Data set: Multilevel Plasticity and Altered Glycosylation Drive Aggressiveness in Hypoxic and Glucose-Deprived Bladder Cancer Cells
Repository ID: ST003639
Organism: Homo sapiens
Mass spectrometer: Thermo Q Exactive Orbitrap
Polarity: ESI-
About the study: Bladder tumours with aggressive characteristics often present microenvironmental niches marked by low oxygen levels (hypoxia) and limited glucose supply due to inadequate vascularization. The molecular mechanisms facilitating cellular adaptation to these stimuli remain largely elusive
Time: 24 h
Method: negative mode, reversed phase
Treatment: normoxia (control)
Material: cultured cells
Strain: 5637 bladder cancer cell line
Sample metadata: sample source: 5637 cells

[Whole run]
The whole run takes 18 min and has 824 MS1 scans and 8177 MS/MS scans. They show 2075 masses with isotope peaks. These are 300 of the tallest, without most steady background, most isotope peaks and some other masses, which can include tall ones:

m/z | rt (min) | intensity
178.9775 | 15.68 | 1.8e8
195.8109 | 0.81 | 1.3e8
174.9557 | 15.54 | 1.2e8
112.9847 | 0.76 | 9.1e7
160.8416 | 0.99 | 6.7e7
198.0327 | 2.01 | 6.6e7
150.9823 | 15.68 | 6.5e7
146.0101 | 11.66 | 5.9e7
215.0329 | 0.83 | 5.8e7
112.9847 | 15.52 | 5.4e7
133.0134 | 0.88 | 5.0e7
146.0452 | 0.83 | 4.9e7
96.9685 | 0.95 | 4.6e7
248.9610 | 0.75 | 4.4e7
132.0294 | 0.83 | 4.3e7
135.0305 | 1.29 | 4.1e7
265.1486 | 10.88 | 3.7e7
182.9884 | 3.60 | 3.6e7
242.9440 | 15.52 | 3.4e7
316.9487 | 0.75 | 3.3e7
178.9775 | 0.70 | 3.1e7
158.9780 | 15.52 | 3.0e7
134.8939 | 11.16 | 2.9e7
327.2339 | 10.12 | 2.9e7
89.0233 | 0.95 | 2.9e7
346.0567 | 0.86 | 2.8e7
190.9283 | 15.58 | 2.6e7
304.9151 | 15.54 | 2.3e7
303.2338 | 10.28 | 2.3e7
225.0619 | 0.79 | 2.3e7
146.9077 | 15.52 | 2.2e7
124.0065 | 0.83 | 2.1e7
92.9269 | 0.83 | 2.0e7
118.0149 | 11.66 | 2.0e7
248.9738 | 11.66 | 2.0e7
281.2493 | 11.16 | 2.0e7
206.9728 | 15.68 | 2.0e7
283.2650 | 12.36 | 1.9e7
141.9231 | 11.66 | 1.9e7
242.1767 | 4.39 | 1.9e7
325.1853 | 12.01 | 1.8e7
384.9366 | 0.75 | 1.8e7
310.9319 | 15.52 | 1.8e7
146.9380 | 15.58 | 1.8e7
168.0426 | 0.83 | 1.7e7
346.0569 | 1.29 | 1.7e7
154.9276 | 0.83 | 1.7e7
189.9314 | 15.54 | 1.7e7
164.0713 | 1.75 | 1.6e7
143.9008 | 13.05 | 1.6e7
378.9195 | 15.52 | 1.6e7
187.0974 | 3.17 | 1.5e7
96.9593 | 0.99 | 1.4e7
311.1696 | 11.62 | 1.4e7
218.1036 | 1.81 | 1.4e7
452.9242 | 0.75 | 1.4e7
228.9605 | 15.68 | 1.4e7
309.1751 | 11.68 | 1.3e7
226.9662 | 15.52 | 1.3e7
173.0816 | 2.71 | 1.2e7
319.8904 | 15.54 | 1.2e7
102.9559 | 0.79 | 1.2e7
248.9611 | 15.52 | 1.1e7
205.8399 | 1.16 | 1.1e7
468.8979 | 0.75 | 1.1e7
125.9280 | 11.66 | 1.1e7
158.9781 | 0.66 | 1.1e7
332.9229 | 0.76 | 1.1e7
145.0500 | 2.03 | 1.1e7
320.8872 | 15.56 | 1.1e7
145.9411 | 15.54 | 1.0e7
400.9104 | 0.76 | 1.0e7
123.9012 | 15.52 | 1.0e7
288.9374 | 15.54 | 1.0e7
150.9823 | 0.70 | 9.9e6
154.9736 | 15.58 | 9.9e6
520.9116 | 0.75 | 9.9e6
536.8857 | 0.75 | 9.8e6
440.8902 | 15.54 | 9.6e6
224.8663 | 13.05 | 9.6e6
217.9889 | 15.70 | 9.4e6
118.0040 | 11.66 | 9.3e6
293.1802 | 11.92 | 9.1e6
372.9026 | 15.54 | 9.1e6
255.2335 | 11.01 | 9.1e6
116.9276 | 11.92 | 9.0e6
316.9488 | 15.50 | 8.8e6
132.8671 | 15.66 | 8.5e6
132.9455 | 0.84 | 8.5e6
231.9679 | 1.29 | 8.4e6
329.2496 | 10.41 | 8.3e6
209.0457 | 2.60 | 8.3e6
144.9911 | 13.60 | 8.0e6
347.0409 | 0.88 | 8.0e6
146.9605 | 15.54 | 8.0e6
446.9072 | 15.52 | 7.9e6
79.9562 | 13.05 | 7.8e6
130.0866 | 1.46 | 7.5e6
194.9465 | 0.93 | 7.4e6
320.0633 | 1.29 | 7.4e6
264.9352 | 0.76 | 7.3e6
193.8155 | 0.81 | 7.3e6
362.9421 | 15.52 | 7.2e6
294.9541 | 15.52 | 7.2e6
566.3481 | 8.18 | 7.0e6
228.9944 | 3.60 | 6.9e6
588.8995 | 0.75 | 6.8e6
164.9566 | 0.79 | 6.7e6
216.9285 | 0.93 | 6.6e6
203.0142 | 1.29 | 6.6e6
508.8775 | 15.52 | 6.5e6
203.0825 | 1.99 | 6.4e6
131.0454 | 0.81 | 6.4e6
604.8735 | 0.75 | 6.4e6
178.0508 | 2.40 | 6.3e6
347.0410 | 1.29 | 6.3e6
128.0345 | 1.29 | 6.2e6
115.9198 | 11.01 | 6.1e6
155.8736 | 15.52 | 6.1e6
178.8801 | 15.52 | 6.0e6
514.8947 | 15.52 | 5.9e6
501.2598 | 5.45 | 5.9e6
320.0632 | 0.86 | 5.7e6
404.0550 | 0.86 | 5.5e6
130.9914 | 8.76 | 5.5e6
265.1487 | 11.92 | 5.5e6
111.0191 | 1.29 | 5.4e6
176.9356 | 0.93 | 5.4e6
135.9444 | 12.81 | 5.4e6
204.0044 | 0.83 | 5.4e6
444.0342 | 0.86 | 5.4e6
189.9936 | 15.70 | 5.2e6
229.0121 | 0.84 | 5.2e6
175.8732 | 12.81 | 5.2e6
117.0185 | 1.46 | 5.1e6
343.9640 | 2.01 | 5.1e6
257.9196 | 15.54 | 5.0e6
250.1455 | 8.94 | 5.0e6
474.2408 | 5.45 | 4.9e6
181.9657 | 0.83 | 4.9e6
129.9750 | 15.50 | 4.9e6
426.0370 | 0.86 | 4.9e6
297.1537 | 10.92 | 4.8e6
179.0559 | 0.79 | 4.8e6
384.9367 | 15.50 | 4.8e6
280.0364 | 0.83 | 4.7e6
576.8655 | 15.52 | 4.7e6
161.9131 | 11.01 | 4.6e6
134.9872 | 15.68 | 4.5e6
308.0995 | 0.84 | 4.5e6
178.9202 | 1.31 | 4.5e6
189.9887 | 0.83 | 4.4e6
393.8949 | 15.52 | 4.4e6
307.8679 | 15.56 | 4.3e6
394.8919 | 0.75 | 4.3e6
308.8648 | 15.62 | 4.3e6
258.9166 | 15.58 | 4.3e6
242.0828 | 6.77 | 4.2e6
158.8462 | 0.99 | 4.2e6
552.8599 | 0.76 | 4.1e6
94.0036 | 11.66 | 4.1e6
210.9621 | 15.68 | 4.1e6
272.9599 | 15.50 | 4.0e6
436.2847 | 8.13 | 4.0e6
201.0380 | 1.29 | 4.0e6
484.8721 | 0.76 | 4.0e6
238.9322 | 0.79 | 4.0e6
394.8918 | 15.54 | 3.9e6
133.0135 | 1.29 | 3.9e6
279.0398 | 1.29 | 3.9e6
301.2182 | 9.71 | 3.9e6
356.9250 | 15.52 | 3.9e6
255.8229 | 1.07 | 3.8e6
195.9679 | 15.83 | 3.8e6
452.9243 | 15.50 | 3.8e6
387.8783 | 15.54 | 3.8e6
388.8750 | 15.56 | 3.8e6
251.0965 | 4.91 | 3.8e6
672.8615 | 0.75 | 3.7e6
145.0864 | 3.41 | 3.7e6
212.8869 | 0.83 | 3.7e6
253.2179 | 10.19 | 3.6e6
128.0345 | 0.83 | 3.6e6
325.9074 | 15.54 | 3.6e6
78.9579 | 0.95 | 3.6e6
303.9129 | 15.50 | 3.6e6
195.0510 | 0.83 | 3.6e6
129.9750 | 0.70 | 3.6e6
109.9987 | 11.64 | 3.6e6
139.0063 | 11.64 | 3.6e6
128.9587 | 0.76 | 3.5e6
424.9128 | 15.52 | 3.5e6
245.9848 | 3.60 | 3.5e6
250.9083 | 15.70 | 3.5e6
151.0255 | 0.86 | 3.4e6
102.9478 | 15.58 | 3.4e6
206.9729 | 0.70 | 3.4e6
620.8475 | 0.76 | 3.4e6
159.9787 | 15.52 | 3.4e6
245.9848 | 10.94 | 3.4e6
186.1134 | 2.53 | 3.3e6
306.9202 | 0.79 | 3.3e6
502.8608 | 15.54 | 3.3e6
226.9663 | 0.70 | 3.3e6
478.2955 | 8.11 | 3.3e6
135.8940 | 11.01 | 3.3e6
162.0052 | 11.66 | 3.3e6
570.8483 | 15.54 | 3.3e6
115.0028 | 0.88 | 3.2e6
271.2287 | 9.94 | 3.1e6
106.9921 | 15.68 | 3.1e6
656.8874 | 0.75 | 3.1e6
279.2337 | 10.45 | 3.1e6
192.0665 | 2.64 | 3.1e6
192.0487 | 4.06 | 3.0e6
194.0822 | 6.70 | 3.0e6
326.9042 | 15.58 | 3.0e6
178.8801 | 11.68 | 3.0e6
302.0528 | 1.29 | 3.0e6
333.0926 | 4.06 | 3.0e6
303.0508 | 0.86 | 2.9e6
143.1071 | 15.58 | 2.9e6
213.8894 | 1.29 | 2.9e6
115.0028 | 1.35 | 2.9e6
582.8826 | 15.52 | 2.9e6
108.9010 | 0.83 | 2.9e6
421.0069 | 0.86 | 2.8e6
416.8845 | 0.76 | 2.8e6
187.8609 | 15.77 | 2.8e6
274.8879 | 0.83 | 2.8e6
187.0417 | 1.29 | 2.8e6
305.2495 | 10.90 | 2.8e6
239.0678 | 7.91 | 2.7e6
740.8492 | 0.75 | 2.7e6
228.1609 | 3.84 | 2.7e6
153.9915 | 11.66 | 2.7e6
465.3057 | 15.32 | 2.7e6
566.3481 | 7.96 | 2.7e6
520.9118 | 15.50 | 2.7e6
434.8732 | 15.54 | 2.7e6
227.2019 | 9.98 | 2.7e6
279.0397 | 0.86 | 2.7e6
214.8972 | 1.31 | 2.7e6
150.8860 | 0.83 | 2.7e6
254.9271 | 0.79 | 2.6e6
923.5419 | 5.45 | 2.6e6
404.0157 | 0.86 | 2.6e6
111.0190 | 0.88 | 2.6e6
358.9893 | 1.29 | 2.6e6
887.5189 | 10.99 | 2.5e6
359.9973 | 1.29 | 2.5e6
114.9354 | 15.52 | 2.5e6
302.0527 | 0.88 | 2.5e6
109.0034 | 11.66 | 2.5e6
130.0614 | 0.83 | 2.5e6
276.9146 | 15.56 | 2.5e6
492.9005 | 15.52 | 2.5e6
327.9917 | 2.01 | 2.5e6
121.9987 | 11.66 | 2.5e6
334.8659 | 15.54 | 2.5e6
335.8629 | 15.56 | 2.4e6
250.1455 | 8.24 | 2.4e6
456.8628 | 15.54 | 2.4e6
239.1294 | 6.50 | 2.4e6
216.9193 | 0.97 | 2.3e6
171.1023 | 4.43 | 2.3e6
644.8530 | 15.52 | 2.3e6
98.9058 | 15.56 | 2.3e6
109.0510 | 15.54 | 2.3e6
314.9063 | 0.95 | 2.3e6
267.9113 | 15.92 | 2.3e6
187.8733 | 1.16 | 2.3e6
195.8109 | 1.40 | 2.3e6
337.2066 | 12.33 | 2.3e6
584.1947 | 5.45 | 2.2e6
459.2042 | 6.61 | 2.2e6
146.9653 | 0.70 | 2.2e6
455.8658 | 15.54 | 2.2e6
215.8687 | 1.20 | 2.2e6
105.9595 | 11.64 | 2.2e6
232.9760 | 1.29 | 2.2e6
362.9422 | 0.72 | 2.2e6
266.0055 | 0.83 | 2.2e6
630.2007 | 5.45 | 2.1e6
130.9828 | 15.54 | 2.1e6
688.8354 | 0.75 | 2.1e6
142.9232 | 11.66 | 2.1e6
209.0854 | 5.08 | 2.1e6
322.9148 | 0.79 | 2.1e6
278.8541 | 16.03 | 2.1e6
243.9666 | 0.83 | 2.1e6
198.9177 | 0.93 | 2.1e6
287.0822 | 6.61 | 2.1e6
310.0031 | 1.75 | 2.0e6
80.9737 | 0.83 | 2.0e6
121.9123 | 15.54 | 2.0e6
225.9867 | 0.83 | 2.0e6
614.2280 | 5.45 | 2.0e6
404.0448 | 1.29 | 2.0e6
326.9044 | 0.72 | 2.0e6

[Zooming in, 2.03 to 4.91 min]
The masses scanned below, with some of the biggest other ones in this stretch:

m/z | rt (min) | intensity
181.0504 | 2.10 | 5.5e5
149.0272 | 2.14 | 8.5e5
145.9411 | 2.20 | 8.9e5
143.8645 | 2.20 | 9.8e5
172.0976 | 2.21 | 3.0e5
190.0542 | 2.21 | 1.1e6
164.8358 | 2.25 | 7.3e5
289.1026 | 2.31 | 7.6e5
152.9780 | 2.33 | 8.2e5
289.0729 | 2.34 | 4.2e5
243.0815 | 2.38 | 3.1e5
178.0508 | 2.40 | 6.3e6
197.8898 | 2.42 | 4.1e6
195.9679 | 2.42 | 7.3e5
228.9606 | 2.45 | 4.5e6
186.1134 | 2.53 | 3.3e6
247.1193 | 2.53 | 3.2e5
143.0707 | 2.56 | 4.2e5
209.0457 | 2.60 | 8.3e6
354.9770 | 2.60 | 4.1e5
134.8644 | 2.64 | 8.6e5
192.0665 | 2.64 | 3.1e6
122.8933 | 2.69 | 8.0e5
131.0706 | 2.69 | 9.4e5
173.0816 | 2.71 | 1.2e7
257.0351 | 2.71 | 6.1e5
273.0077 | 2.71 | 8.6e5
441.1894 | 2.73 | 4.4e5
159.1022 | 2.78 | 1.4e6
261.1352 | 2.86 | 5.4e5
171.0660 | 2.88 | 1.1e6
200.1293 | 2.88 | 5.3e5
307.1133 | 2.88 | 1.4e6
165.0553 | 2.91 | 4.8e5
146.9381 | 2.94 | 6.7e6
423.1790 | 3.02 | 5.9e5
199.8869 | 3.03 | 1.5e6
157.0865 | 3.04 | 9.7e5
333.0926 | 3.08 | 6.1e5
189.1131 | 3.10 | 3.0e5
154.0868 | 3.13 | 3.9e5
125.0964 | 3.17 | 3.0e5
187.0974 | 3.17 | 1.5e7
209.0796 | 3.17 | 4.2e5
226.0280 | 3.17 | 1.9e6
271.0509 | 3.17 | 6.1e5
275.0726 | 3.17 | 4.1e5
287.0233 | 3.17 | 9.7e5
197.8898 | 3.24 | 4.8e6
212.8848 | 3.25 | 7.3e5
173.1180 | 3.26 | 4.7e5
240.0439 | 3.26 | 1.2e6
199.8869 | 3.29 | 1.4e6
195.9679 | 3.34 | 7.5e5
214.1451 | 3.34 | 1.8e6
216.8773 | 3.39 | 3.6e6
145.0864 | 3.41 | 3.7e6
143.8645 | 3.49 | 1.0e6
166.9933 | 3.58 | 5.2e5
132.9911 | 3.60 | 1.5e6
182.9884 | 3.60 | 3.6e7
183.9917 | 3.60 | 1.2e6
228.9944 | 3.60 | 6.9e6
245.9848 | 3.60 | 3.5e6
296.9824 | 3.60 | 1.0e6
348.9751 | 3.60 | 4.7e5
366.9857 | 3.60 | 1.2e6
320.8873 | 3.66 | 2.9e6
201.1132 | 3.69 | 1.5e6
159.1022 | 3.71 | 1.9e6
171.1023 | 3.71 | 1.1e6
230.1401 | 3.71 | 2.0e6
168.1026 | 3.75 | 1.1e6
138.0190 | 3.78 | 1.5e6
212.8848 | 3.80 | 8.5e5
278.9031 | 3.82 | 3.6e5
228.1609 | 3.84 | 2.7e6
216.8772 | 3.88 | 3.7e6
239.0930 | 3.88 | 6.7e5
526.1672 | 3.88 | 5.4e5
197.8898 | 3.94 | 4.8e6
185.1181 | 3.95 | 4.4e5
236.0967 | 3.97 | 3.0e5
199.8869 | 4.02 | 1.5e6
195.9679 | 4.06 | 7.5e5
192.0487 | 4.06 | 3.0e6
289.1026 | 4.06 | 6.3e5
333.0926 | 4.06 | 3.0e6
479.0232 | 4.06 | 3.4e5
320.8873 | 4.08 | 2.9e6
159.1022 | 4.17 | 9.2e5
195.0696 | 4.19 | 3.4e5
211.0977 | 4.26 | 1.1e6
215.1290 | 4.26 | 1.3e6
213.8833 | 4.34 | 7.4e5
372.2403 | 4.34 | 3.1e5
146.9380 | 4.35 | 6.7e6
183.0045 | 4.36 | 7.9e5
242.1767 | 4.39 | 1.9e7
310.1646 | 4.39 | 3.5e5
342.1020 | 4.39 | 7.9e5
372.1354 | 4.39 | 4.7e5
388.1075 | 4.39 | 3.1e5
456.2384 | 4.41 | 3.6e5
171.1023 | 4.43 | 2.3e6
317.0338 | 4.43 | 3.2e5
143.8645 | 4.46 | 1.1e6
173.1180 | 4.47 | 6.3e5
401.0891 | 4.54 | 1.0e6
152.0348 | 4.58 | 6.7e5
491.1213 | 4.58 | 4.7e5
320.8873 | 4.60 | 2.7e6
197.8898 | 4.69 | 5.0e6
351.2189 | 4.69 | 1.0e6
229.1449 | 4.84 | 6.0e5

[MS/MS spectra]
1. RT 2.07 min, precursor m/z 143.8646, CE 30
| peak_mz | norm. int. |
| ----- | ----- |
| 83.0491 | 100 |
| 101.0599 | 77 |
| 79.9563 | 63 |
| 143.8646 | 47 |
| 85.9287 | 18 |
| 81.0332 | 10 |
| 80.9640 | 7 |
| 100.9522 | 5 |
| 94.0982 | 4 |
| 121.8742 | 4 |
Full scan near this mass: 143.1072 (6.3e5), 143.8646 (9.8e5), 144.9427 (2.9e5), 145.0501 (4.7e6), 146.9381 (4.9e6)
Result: Reads as inorganic or metal-containing ion. Estimated probability 0.80. The spectrum may be mixed.

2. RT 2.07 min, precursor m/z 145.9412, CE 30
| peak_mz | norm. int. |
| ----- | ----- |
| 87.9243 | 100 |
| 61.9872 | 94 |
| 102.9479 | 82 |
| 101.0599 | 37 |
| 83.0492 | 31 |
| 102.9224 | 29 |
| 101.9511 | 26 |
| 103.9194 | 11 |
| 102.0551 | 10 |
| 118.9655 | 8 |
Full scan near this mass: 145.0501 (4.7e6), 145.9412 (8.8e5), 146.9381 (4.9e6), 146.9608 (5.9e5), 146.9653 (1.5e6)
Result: Reads as inorganic or metal-containing ion. Estimated probability 0.80.

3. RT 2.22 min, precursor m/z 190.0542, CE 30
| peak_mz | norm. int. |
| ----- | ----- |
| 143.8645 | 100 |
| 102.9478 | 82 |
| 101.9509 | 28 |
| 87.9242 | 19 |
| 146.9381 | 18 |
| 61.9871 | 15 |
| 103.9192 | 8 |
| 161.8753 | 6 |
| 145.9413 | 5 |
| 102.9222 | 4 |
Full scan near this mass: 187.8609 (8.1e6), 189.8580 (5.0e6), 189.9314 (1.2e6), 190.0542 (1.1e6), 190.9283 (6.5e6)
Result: Composition C7H12NO3S-; not identified further. Much of the strong signal is not assigned to this ion. The spectrum may be mixed.

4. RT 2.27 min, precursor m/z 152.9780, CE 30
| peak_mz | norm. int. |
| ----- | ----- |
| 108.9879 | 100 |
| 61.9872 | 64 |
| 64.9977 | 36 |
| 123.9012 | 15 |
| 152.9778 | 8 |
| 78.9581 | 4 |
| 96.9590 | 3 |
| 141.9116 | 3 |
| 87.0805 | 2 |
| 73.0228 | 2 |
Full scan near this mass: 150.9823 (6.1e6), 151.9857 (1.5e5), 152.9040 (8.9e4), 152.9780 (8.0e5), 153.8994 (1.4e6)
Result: Reads as inorganic or metal-containing ion. Estimated probability 0.80.

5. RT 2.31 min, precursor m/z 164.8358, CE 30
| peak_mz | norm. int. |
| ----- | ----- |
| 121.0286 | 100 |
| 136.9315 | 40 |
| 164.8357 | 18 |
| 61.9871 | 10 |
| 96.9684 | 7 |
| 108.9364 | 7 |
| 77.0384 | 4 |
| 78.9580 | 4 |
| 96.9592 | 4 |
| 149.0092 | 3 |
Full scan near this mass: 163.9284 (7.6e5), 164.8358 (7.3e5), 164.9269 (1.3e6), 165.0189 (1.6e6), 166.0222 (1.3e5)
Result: Reads as inorganic or metal-containing ion. This scan alone may not settle the call. Estimated probability 0.69. The spectrum may be mixed.

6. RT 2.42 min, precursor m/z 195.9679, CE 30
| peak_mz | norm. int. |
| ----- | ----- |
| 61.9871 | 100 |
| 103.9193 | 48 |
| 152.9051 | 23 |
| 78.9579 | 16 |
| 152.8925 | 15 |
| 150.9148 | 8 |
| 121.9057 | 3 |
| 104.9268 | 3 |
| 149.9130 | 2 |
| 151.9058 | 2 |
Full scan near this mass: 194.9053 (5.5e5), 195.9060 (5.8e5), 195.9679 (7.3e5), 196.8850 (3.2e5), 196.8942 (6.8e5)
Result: Reads as inorganic or metal-containing ion. Estimated probability 0.80. The spectrum may be mixed.

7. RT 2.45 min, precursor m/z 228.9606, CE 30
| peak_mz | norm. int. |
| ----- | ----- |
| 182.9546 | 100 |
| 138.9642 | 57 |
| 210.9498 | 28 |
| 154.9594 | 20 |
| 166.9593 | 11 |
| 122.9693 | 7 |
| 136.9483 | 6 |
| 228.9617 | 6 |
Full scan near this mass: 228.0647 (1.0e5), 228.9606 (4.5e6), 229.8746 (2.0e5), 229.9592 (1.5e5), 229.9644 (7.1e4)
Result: Reads as inorganic or metal-containing ion. Estimated probability 0.80.

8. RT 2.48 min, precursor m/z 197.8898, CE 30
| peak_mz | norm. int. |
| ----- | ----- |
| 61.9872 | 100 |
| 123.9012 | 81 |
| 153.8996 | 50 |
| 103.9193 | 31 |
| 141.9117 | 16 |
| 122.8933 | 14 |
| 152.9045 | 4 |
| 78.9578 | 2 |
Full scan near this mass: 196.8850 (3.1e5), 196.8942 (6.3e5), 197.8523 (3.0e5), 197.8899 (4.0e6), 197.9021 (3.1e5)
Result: Reads as inorganic or metal-containing ion. Estimated probability 0.80.

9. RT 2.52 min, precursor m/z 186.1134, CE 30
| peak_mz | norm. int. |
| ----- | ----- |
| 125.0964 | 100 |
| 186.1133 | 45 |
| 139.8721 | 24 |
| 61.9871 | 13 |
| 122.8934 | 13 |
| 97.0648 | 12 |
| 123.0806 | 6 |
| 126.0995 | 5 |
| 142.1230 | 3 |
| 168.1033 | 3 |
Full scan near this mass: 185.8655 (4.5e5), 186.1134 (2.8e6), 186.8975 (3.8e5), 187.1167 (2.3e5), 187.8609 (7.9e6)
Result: Composition C9H16NO3-; not identified further. Estimated probability 1.00.
Annotated peaks:
- 97.0648 C6H9O- (loss of C3H7NO2)
- 123.0806 C8H11O- (loss of CH5NO2)
- 125.0964 C8H13O- (loss of CH3NO2)
- 186.1133 C9H16NO3- precursor

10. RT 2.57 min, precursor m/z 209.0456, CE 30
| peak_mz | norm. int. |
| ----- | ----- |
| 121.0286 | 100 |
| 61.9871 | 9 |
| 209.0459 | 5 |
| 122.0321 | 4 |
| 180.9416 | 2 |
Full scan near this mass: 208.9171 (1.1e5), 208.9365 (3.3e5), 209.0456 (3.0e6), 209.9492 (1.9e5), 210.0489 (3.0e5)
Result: C10H9O5-; most likely C10H10O5 as [M-H]-. No structure assigned. Estimated probability 0.97. Class: Benzene and substituted derivatives.
Annotated peaks:
- 121.0286 C7H5O2- (loss of C3H4O3)
- 209.0459 C10H9O5- precursor
Possible structures for C10H10O5 [M-H]- (probability):
- 4-[(2-hydroxyethoxy)carbonyl]benzoic acid, O=C(O)c1ccc(C(=O)OCCO)cc1 (48%)
- other (52%)

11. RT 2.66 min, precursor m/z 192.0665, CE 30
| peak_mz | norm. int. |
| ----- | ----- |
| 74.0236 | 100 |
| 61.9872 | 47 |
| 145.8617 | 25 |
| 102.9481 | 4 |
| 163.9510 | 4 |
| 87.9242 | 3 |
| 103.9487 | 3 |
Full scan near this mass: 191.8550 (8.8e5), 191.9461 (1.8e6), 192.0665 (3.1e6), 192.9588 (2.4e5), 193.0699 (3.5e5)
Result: Ion formula probably C10H10NO3-. This spectrum alone may not be enough to confirm it. Estimated probability 0.79. The spectrum may be mixed.
Annotated peaks:
- 74.0236 C2H4NO2-

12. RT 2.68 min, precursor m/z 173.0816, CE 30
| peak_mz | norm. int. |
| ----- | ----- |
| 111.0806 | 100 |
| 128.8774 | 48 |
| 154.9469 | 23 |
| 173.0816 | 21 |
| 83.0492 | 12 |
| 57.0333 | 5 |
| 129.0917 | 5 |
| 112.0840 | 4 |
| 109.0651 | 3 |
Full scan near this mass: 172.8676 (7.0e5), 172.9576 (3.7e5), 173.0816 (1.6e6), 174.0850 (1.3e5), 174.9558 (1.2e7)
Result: Suberic acid, C8H14O4, [M-H]-, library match (level 2). SMILES O=C(O)CCCCCCC(=O)O. Compound class: Lipids and lipid-like molecules > Fatty Acyls.
Annotated peaks:
- 57.0333 C3H5O-
- 83.0492 C5H7O- (loss of C3H6O3)
- 109.0651 C7H9O- (loss of CH2O2 + H2O)
- 111.0806 C7H11O- (loss of CH2O3)
- 129.0917 C7H13O2- (loss of CO2)
- 173.0816 C8H13O4- precursor

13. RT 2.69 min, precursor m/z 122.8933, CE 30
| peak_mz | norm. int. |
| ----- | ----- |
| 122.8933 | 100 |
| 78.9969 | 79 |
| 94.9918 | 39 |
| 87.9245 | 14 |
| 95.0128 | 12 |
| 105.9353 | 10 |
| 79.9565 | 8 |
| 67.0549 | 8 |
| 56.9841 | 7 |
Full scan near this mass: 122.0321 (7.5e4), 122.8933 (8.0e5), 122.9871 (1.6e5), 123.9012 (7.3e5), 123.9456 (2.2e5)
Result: No formula scored well. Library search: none.

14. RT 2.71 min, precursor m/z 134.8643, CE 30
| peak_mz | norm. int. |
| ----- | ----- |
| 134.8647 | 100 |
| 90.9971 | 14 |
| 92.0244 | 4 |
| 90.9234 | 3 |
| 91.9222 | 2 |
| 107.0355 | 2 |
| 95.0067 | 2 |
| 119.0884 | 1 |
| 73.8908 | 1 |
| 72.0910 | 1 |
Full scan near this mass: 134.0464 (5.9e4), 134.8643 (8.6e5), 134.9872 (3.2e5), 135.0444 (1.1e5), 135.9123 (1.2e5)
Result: No formula scored well. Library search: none.

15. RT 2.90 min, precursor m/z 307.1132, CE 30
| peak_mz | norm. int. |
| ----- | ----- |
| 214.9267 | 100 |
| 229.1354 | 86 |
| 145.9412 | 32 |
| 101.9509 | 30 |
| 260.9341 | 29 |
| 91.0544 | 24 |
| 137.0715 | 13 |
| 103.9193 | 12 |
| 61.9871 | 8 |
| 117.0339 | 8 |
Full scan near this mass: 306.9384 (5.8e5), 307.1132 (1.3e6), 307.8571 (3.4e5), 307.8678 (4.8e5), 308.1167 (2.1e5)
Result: Ion formula probably C15H19N2O3S-. This spectrum alone may not be enough to confirm it. Much of the strong signal is not assigned to this ion. The spectrum may be mixed.

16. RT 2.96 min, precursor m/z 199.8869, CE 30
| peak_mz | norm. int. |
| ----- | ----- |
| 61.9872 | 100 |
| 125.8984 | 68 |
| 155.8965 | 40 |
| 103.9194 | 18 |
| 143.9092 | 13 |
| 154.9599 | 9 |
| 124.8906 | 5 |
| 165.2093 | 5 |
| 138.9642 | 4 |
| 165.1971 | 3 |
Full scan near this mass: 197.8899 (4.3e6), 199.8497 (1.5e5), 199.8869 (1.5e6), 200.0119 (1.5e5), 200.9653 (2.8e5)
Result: Reads as inorganic or metal-containing ion. Estimated probability 0.80.

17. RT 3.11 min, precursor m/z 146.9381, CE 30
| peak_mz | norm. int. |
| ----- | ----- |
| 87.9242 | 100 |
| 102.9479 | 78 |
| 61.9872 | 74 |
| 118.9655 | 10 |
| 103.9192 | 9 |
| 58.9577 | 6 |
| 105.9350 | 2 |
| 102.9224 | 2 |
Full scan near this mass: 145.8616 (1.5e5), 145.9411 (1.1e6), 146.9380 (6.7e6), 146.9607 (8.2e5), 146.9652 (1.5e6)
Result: Reads as inorganic or metal-containing ion. Estimated probability 0.80.

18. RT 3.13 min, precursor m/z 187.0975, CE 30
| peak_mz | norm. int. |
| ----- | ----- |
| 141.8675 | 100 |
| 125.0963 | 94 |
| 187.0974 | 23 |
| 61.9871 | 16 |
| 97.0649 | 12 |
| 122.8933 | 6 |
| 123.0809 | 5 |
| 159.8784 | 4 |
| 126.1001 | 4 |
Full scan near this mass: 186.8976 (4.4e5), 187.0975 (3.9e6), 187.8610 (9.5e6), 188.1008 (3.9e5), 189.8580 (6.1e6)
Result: Composition C9H15O4-; not identified further. The spectrum may be mixed.

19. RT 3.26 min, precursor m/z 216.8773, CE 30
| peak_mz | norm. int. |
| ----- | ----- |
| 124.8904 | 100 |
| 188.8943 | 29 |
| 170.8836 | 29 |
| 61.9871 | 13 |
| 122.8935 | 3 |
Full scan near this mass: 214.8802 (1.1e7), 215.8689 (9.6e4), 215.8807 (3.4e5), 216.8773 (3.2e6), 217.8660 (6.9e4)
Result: Reads as inorganic or metal-containing ion. Estimated probability 0.80.

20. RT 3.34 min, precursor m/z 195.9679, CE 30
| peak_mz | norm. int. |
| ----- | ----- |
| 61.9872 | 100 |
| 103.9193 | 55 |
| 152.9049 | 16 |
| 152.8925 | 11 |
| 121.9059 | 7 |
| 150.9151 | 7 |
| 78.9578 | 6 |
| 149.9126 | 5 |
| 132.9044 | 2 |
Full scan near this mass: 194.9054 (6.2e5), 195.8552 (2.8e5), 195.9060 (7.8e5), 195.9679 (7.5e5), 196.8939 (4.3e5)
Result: Reads as inorganic or metal-containing ion. Estimated probability 0.80. The spectrum may be mixed.

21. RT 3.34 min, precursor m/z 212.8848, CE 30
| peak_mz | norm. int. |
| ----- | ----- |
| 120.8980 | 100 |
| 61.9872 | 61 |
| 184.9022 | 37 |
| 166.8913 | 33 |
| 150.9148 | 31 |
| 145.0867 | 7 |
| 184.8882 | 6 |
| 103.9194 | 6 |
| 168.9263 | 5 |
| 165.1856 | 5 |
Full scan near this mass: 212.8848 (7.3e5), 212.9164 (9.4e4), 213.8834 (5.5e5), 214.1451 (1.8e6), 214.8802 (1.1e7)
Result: Reads as inorganic or metal-containing ion. Estimated probability 0.80.

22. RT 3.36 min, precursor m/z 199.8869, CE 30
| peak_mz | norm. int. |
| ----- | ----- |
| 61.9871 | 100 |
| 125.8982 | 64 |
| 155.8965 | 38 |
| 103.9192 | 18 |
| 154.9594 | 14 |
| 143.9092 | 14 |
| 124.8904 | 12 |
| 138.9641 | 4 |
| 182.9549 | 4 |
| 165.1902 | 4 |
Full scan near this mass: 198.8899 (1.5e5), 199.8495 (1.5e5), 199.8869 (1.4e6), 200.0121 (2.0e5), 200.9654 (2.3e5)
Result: Reads as inorganic or metal-containing ion. Estimated probability 0.80.

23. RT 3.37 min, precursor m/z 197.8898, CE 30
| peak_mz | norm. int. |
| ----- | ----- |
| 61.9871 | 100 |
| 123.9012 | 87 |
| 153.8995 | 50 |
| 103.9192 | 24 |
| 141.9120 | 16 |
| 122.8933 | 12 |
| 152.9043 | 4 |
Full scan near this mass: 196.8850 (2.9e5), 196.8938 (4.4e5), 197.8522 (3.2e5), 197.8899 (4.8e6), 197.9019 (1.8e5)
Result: Reads as inorganic or metal-containing ion. Estimated probability 0.80.

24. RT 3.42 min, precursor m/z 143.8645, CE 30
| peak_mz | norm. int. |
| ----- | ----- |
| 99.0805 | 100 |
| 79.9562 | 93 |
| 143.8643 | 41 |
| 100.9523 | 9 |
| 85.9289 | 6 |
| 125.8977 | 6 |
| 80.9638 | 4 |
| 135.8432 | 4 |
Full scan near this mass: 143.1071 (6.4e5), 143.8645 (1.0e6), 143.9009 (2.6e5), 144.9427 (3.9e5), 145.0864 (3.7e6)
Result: Reads as inorganic or metal-containing ion. Estimated probability 0.80. The spectrum may be mixed.

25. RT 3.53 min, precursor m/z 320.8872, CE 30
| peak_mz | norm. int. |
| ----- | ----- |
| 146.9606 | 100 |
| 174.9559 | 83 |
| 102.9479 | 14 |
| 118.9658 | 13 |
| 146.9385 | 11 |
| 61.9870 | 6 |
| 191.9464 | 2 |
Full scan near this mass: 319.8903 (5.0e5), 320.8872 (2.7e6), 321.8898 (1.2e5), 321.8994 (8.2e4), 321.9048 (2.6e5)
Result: Reads as inorganic or metal-containing ion. Estimated probability 0.80.

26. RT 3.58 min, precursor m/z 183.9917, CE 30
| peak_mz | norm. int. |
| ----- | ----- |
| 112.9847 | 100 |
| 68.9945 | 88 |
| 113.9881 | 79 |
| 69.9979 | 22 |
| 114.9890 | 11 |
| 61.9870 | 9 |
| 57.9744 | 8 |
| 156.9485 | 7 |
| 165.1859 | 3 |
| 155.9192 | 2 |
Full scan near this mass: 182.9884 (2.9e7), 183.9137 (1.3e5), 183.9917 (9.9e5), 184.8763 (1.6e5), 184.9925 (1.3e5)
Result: Composition C3HF6O2-; not identified further. Estimated probability 0.95. Class: Organooxygen compounds. What was isolated is the M+1 isotope of that ion.

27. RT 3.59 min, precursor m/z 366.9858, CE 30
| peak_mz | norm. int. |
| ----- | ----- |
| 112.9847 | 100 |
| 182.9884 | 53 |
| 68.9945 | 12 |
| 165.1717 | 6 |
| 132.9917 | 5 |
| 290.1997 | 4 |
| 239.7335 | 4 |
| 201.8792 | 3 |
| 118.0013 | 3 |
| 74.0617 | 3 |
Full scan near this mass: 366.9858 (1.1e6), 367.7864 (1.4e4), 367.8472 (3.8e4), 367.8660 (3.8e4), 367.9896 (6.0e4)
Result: Possibly a dimer of the ion at 182.9884. Ranked ion formulas (unconfirmed): C13H7ClF3O7- 0.13. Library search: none.

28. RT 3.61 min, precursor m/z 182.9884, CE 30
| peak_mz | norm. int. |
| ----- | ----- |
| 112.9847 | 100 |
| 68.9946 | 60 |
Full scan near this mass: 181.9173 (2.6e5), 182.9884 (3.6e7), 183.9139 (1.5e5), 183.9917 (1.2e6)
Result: Composition C3HF6O2-; not identified further. Estimated probability 0.99. Class: Organooxygen compounds.
Annotated peaks:
- 68.9946 CF3-
- 112.9847 C2F3O2- (loss of CHF3)

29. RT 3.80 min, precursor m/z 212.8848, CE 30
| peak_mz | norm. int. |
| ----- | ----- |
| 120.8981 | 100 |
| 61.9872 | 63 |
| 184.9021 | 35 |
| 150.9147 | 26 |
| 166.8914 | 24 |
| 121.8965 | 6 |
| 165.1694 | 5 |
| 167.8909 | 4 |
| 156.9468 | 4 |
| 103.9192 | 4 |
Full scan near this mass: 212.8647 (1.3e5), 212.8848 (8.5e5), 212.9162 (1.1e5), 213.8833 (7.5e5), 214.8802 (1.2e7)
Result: Reads as inorganic or metal-containing ion. Estimated probability 0.80.

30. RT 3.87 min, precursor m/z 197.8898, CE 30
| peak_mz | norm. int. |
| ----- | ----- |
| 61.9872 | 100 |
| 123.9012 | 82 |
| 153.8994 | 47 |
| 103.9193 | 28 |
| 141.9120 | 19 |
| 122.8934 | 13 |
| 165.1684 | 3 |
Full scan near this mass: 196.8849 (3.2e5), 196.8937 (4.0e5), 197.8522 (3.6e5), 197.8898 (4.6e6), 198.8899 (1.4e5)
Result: Reads as inorganic or metal-containing ion. Estimated probability 0.80.

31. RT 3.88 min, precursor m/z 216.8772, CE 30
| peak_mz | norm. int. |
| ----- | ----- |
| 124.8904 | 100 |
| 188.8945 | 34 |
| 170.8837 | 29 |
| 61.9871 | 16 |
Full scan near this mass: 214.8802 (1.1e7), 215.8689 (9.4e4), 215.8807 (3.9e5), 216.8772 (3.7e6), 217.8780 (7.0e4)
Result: Reads as inorganic or metal-containing ion. Estimated probability 0.80.

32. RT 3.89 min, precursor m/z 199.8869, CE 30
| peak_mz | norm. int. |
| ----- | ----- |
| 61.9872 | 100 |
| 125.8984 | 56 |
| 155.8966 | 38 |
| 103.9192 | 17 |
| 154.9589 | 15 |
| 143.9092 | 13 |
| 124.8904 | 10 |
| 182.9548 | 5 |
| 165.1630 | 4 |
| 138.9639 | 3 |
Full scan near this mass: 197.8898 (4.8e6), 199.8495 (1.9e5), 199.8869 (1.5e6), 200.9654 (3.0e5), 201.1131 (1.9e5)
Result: Reads as inorganic or metal-containing ion. Estimated probability 0.80.

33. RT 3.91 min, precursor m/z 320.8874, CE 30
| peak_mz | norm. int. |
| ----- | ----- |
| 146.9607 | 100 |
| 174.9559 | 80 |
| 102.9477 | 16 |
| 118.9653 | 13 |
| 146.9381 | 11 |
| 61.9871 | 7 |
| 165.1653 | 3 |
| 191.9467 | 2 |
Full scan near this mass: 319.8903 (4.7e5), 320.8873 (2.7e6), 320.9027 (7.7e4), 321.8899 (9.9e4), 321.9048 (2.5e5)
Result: Reads as inorganic or metal-containing ion. Estimated probability 0.80.

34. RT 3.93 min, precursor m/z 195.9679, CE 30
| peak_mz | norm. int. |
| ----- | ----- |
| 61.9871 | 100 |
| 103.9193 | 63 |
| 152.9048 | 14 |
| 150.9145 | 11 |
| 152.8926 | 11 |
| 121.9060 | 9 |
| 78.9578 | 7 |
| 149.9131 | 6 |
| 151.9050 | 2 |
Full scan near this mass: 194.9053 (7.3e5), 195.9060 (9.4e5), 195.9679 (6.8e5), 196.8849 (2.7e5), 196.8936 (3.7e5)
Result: Reads as inorganic or metal-containing ion. Estimated probability 0.80. The spectrum may be mixed.

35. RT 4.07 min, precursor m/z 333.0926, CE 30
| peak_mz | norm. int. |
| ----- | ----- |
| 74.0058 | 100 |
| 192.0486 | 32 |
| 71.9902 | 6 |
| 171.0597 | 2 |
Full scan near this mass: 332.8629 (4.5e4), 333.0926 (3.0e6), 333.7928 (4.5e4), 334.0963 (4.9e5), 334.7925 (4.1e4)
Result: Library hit: Penicillin G; C16H18N2O4S; [M-H]-; CC1(C)SC2C(NC(=O)Cc3ccccc3)C(=O)N2C1C(=O)O. Compound class: Organic acids and derivatives / Carboxylic acids and derivatives.
Annotated peaks:
- 71.9902 C2H2NS-
- 74.0058 C2H4NS-

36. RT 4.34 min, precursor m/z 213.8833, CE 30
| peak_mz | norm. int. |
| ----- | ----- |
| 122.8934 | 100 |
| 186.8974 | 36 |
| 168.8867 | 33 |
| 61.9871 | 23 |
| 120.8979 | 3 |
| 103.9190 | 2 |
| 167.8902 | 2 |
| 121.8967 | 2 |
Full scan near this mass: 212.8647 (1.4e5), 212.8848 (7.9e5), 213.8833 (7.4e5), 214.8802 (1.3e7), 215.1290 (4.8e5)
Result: Reads as inorganic or metal-containing ion. Estimated probability 0.80.

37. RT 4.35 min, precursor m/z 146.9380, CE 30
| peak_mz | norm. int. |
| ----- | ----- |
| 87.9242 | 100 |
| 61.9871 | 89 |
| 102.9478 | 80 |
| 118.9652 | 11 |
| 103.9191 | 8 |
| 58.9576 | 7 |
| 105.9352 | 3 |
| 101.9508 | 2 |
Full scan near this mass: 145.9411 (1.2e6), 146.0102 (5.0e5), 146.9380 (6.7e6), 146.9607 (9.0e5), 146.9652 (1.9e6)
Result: Reads as inorganic or metal-containing ion. Estimated probability 0.80.

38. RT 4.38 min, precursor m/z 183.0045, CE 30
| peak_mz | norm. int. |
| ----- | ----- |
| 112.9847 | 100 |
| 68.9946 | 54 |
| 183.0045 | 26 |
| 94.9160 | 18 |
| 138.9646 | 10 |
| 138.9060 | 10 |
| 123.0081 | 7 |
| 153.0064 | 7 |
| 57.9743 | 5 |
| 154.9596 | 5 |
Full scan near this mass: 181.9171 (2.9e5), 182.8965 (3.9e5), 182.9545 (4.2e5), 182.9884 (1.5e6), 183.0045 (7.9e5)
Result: Reads as inorganic or metal-containing ion. Estimated probability 0.80. The spectrum may be mixed.

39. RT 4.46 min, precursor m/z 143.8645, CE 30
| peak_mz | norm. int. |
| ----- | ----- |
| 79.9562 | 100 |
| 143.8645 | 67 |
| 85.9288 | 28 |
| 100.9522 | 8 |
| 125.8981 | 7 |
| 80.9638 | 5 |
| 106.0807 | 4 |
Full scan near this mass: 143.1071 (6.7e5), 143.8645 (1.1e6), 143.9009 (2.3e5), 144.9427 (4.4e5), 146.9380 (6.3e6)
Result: Reads as inorganic or metal-containing ion. Estimated probability 0.80. The spectrum may be mixed.

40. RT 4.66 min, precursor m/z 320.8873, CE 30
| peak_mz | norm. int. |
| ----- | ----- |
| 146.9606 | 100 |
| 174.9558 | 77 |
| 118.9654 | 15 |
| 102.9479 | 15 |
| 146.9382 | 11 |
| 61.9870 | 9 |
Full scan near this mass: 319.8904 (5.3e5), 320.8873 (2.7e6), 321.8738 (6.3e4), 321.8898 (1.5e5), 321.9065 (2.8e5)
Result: Reads as inorganic or metal-containing ion. Estimated probability 0.80.

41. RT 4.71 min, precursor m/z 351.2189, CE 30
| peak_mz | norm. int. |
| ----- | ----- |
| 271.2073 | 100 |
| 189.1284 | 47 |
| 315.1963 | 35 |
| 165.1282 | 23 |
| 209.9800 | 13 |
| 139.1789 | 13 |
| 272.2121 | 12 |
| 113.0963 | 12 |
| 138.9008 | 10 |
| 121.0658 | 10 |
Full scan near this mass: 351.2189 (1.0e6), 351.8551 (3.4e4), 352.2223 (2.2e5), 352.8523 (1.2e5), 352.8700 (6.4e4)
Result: Composition C20H31O5-; not identified further.

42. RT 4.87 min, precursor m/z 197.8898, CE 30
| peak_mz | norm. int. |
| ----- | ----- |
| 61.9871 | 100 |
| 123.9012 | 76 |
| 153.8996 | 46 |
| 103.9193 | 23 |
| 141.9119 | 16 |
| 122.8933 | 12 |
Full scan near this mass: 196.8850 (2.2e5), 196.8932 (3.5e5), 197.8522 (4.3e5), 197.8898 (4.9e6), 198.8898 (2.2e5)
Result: Reads as inorganic or metal-containing ion. Estimated probability 0.80.

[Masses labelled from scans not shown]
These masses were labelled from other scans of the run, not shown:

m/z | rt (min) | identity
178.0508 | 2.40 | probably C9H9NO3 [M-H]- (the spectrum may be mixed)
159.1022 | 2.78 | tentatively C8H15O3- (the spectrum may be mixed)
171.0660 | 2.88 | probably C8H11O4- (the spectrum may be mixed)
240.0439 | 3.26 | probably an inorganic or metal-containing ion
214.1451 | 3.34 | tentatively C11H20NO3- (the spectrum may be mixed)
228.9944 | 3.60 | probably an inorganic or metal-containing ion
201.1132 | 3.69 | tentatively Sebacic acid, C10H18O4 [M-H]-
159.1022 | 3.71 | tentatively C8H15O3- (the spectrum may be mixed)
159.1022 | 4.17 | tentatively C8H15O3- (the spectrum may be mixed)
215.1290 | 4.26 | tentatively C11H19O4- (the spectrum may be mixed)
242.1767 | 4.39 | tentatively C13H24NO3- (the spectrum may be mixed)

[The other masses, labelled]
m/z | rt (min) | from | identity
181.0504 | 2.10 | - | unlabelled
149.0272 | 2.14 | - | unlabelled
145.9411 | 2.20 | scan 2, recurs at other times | probably an inorganic or metal-containing ion (perhaps background, or a peak's tail)
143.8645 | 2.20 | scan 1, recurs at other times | probably an inorganic or metal-containing ion (perhaps background, or a peak's tail)
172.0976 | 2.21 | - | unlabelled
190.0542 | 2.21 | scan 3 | probably C7H12NO3S- (the spectrum may be mixed)
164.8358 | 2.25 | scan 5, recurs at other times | probably an inorganic or metal-containing ion (perhaps background, or a peak's tail)
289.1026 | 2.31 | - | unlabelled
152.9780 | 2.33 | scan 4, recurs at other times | probably an inorganic or metal-containing ion (perhaps background, or a peak's tail)
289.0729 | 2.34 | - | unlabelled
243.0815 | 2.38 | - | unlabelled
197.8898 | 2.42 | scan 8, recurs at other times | probably an inorganic or metal-containing ion (perhaps background, or a peak's tail)
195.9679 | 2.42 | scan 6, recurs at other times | probably an inorganic or metal-containing ion (perhaps background, or a peak's tail)
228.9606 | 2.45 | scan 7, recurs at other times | probably an inorganic or metal-containing ion (perhaps background, or a peak's tail)
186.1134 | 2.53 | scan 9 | C9H16NO3-
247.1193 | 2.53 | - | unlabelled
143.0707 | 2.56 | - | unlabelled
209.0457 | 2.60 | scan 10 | probably C10H10O5 [M-H]-
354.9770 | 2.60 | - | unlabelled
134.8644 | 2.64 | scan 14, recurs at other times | unlabelled (perhaps background, or a peak's tail)
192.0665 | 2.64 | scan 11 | tentatively C10H10NO3- (the spectrum may be mixed)
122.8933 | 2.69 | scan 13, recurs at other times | unlabelled (perhaps background, or a peak's tail)
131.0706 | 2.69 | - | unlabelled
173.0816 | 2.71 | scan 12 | putatively Suberic acid, C8H14O4 [M-H]-
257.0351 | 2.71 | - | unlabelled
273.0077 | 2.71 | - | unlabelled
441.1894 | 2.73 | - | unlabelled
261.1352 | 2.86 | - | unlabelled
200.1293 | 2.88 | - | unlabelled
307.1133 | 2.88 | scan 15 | tentatively C15H19N2O3S- (the spectrum may be mixed)
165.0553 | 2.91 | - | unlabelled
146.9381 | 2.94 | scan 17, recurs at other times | probably an inorganic or metal-containing ion (perhaps background, or a peak's tail)
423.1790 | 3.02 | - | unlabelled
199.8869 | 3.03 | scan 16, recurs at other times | probably an inorganic or metal-containing ion (perhaps background, or a peak's tail)
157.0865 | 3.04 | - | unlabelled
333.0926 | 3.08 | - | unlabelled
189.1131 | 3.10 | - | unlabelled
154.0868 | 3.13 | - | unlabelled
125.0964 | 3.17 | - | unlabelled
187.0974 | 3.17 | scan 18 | probably C9H15O4- (the spectrum may be mixed)
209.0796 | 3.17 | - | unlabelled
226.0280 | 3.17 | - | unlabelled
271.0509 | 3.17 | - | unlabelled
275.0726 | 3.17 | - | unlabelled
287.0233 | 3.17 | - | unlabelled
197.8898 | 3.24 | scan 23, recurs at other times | probably an inorganic or metal-containing ion (perhaps background, or a peak's tail)
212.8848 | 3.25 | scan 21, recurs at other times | probably an inorganic or metal-containing ion (perhaps background, or a peak's tail)
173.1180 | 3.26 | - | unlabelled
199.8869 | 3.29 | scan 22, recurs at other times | probably an inorganic or metal-containing ion (perhaps background, or a peak's tail)
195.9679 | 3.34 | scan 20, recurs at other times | probably an inorganic or metal-containing ion (perhaps background, or a peak's tail)
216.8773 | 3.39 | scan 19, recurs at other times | probably an inorganic or metal-containing ion (perhaps background, or a peak's tail)
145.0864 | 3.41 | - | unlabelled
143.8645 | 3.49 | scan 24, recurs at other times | probably an inorganic or metal-containing ion (perhaps background, or a peak's tail)
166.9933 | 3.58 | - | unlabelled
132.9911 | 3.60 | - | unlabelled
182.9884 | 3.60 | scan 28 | C3HF6O2-
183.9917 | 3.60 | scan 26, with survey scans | probably an isotope peak of 182.9884
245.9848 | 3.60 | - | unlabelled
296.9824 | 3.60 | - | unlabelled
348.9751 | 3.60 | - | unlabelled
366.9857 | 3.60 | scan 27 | unlabelled
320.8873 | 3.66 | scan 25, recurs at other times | probably an inorganic or metal-containing ion (perhaps background, or a peak's tail)
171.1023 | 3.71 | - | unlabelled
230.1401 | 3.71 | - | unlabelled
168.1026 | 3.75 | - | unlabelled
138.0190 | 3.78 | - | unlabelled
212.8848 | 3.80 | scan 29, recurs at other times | probably an inorganic or metal-containing ion (perhaps background, or a peak's tail)
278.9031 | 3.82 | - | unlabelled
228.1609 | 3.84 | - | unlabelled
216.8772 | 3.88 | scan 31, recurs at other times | probably an inorganic or metal-containing ion (perhaps background, or a peak's tail)
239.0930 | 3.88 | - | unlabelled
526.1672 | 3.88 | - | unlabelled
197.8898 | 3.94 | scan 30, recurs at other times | probably an inorganic or metal-containing ion (perhaps background, or a peak's tail)
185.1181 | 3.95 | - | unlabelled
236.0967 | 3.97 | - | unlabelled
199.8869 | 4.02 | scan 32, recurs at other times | probably an inorganic or metal-containing ion (perhaps background, or a peak's tail)
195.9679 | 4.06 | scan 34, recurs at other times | probably an inorganic or metal-containing ion (perhaps background, or a peak's tail)
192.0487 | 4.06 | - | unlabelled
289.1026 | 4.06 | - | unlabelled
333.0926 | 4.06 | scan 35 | putatively Penicillin G, C16H18N2O4S [M-H]-
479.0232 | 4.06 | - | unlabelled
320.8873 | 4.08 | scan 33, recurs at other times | probably an inorganic or metal-containing ion (perhaps background, or a peak's tail)
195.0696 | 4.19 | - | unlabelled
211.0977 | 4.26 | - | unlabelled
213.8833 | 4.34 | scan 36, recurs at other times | probably an inorganic or metal-containing ion (perhaps background, or a peak's tail)
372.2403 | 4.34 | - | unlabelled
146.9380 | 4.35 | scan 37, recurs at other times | probably an inorganic or metal-containing ion (perhaps background, or a peak's tail)
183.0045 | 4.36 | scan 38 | probably an inorganic or metal-containing ion
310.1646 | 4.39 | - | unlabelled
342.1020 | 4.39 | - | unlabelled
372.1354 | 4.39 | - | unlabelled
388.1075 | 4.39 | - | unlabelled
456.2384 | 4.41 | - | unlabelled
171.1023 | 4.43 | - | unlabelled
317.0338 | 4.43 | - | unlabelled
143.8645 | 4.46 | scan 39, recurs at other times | probably an inorganic or metal-containing ion (perhaps background, or a peak's tail)
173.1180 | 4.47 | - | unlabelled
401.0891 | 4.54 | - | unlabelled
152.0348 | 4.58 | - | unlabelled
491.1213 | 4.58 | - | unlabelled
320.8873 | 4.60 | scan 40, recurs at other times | probably an inorganic or metal-containing ion (perhaps background, or a peak's tail)
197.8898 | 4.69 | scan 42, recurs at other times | probably an inorganic or metal-containing ion (perhaps background, or a peak's tail)
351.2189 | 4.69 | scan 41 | probably C20H31O5-
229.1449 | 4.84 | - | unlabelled